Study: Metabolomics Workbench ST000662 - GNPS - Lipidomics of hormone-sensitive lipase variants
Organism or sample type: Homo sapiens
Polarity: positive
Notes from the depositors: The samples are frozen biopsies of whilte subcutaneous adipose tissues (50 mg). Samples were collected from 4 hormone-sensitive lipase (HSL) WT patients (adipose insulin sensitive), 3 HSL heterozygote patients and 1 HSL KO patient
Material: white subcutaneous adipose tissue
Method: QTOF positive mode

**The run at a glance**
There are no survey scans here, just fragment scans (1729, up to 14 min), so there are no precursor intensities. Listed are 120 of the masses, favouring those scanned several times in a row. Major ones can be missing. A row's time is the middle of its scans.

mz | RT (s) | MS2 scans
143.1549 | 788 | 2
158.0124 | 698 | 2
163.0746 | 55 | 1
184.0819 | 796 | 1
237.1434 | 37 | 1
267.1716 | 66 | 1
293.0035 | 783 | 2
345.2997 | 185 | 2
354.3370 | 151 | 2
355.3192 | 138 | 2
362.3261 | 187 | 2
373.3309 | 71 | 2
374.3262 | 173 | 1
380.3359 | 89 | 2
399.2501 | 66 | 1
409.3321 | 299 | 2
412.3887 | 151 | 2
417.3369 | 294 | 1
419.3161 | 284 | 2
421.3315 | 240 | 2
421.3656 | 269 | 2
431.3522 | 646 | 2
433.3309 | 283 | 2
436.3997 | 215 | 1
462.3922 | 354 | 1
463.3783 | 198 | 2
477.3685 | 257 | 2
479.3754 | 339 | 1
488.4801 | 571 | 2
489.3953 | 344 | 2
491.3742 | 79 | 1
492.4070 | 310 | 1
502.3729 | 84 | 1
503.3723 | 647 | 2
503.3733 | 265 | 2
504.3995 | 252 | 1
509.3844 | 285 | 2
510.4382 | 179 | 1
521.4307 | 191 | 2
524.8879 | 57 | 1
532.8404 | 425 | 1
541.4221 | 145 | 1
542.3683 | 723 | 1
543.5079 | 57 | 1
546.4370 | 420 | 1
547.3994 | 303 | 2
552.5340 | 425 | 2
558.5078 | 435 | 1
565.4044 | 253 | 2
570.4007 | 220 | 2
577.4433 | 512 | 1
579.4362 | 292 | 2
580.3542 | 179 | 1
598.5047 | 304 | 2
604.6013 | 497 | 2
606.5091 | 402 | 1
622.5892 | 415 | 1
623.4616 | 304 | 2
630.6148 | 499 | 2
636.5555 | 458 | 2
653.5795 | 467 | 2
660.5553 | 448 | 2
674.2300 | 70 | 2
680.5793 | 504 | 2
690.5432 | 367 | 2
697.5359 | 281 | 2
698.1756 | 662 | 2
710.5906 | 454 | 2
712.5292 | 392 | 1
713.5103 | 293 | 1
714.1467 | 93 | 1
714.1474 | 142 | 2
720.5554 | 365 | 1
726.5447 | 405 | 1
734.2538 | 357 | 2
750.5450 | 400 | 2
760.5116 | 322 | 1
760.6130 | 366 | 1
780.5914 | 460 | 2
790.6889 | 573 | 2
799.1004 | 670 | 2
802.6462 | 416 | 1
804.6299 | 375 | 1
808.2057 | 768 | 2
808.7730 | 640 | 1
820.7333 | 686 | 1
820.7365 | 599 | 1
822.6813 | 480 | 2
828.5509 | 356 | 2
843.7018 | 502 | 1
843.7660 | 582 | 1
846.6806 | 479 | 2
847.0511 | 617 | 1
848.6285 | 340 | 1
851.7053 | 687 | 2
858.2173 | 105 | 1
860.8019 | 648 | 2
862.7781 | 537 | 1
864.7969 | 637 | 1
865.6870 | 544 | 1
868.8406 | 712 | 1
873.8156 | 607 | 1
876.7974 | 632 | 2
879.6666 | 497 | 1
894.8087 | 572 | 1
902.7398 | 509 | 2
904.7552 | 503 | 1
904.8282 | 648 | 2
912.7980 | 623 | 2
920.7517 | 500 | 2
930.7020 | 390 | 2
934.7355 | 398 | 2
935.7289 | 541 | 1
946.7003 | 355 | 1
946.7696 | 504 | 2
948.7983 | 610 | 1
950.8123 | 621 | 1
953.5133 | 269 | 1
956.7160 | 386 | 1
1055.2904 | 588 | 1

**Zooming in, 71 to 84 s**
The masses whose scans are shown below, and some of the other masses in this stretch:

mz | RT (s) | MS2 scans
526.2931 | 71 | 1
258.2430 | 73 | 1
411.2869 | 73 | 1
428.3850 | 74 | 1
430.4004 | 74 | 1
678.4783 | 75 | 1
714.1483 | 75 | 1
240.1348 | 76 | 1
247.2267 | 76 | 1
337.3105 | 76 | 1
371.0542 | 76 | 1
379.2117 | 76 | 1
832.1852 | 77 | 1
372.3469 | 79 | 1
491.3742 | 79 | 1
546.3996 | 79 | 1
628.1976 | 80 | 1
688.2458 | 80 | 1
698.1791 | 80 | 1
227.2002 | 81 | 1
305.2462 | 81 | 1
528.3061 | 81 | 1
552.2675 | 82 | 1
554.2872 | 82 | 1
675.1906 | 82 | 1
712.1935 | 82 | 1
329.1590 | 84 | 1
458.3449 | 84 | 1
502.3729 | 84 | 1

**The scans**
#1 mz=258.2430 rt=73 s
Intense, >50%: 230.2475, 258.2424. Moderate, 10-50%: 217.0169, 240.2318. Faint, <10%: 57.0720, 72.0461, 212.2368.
Likely formula C15H31NO2 ([M+H]+, ion C15H32NO2+). (p = 0.94).
Assigned peaks:
m/z 258.2424 C15H32NO2+ (precursor)
m/z 240.2318 C15H30NO+ (H2O lost)
m/z 230.2475 C14H32NO+ (CO lost)
m/z 212.2368 C14H30N+ (CH2O2 lost)

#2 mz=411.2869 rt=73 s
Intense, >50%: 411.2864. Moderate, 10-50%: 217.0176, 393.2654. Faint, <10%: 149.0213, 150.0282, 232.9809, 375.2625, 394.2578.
Ion formula probably C22H44KO4+. Another ion of the same compound would help confirm this.

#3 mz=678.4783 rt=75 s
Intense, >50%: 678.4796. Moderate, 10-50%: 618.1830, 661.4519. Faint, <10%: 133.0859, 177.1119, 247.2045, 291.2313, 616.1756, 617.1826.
Ion formula probably C35H68NO11+.

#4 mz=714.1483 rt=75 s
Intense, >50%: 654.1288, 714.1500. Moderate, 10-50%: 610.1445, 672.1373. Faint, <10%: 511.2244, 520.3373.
Neutral losses: C2H2O to 672.1373, C2H4O2 to 654.1288.

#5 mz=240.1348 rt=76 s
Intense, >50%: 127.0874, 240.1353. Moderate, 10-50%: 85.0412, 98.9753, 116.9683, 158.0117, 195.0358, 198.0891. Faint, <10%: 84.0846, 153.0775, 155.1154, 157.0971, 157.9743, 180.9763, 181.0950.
Neutral losses: C3H6 to 198.0891. Small ions: 127.0874 C6H11N2O+.

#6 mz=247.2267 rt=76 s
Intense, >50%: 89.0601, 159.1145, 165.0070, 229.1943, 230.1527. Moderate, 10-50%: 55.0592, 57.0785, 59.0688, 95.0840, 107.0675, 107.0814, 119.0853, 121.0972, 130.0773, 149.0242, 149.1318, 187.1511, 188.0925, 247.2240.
Small ions: 89.0601 C4H9O2+.

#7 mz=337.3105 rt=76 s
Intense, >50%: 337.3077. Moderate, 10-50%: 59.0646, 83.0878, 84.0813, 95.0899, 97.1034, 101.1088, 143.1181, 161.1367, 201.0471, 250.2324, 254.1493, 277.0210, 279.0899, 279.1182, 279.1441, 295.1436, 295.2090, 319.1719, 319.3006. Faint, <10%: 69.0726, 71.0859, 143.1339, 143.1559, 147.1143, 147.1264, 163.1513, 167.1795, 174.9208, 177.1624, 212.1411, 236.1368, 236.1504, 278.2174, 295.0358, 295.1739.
Neutral losses: H2O to 319.3006. Small ions: 167.1795 C12H23+, 84.0813 C5H10N+, 71.0859 C5H11+.

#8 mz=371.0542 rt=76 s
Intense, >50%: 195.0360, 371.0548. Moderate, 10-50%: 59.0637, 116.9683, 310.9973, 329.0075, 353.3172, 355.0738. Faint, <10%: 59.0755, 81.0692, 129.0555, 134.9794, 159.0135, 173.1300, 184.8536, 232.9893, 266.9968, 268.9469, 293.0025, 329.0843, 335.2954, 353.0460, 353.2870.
Likely metal adduct ion. A better scan would help confirm this. (p = 0.71)

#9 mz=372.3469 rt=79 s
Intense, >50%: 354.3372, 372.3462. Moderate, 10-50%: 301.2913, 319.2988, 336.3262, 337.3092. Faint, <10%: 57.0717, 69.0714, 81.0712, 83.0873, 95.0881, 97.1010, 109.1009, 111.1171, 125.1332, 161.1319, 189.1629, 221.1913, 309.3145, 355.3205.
Likely formula C22H45NO3 ([M+H]+, ion C22H46NO3+). (p = 0.88).
Assigned peaks:
m/z 372.3462 C22H46NO3+ (precursor)
m/z 355.3205 C22H43O3+ (NH3 lost)
m/z 354.3372 C22H44NO2+ (H2O lost)
m/z 337.3092 C22H41O2+ (H2O + NH3 lost)
m/z 336.3262 C22H42NO+ (2 H2O lost)
m/z 319.2988 C22H39O+ (2 H2O + NH3 lost)
m/z 309.3145 C21H41O+ (CH5NO2 lost)
m/z 301.2913 C22H37+
m/z 189.1629 C14H21+
m/z 161.1319 C12H17+
m/z 125.1332 C9H17+
m/z 111.1171 C8H15+
m/z 109.1009 C8H13+
m/z 97.1010 C7H13+

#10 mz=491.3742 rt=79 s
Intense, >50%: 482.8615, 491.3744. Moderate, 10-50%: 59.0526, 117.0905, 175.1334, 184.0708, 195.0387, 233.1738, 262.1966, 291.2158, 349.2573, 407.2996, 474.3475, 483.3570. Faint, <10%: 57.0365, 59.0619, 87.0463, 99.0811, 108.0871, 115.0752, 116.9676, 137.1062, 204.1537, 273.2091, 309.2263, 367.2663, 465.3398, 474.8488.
Neutral losses: NH3 to 474.3475. Small ions: 99.0811 C6H11O+.

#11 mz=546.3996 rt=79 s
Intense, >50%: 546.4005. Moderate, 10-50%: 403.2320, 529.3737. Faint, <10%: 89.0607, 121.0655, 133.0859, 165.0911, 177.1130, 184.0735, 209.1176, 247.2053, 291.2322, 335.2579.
Likely formula C29H52O8 ([M+NH4]+, ion C29H56NO8+). (p = 0.99). Class: Benzene and substituted derivatives.
Assigned peaks:
m/z 546.4005 C29H56NO8+ (precursor)
m/z 529.3737 C29H53O8+ (NH3 lost)
m/z 403.2320 C20H35O8+
m/z 291.2322 C19H31O2+
m/z 247.2053 C17H27O+
m/z 209.1176 C12H17O3+
m/z 165.0911 C10H13O2+
m/z 121.0655 C8H9O+
Chance of each structure for C29H52O8 [M+NH4]+:
CCCCCCC(C)(C)c1ccc(OCCOCCOCCOCCOCCOCCOCCO)cc1, p=0.31
CCCCCCCCCc1ccc(OCCOCCOCCOCCOCCOCCOCCO)cc1, p=0.15
CCC(C)CCC(CC)c1ccc(OCCOCCOCCOCCOCCOCCOCCO)cc1, p=0.05
CC(C)CCCCCCc1ccc(OCCOCCOCCOCCOCCOCCOCCO)cc1, p=0.04
something else, p=0.45

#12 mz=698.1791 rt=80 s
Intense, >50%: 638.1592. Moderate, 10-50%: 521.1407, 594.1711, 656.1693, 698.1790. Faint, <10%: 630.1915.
Neutral losses: C2H2O to 656.1693, C2H4O2 to 638.1592.

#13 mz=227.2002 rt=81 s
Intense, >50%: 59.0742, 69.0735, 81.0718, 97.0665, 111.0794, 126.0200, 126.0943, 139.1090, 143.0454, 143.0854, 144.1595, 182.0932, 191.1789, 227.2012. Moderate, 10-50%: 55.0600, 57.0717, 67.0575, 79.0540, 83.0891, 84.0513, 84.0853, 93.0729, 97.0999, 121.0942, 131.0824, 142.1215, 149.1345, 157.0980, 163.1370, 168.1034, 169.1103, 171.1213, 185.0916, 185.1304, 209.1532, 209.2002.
Ion formula probably C14H27O2+. Some main peaks are unassigned, so the spectrum may be mixed.

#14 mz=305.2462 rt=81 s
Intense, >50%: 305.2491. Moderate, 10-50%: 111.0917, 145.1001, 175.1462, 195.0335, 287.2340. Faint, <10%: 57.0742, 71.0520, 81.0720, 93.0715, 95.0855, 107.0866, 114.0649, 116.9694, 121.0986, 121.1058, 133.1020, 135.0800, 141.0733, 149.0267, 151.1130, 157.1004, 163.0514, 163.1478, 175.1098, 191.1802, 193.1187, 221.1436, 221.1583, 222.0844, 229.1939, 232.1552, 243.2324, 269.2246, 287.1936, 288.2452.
The ion is C20H33O2+.

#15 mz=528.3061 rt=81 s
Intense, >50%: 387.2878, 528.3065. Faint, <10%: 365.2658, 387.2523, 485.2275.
Level 3: LPE 22:5 | C27H46NO7P | [M+H]+.
Assigned peaks:
m/z 528.3065 C27H47NO7P+ (precursor)
m/z 387.2878 C25H39O3+

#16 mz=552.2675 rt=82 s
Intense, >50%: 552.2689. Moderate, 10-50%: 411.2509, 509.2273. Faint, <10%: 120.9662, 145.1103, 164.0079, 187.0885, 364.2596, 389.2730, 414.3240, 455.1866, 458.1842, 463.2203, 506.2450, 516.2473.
Likely formula C26H44NO8P ([M+Na]+, ion C26H44NNaO8P+). (p = 0.93). Class: Glycerophospholipids.
Assigned peaks:
m/z 552.2689 C26H44NNaO8P+ (precursor)
m/z 509.2273 C24H39NaO8P+ (C2H5N lost)
m/z 463.2203 C23H37NaO6P+ (C3H7NO2 lost)
m/z 455.1866 C22H32O8P+
m/z 414.3240 C23H44NO5+
m/z 411.2509 C24H36NaO4+
m/z 164.0079 C2H8NNaO4P+
Chance of each structure for C26H44NO8P [M+Na]+:
CCCCCC=CCC=CCC=CCC=CCCCC(=O)OC(COC=O)COP(=O)(O)OCCN (in silico), p=0.14
CCCCCC=CCC=CCC=CCC=CCCCC(=O)OCC(COP(=O)(O)OCCN)OC=O (in silico), p=0.06
something else, p=0.80

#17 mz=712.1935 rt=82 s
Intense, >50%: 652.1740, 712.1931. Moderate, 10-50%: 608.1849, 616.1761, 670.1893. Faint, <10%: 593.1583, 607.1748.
Neutral losses: C2H2O to 670.1893, C2H4O2 to 652.1740.

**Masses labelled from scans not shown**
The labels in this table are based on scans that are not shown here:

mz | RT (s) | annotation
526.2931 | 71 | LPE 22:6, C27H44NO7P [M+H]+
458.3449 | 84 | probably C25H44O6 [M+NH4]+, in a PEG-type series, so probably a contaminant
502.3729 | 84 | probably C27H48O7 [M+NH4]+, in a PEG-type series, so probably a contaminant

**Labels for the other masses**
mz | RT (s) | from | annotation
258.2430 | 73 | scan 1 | probably C15H31NO2 [M+H]+
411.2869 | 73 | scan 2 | tentatively C22H44KO4+
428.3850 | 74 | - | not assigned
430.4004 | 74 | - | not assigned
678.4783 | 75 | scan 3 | tentatively C35H68NO11+
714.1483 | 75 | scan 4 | not assigned
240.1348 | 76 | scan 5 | not assigned
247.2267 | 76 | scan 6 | not assigned
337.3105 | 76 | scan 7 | not assigned
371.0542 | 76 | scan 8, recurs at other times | probably a metal adduct ion (perhaps background, or a peak's tail)
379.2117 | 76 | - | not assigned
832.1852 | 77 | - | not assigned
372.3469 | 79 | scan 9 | probably C22H45NO3 [M+H]+
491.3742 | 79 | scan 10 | not assigned
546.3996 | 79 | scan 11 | probably C29H52O8 [M+NH4]+, in a PEG-type series, so probably a contaminant
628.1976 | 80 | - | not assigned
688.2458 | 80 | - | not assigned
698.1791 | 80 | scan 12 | not assigned
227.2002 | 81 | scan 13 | tentatively C14H27O2+ (the spectrum may be mixed)
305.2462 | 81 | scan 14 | probably C20H33O2+
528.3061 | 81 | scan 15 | LPE 22:5, C27H46NO7P [M+H]+
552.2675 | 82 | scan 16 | probably C26H44NO8P [M+Na]+
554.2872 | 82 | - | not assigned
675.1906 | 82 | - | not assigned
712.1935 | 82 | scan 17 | not assigned
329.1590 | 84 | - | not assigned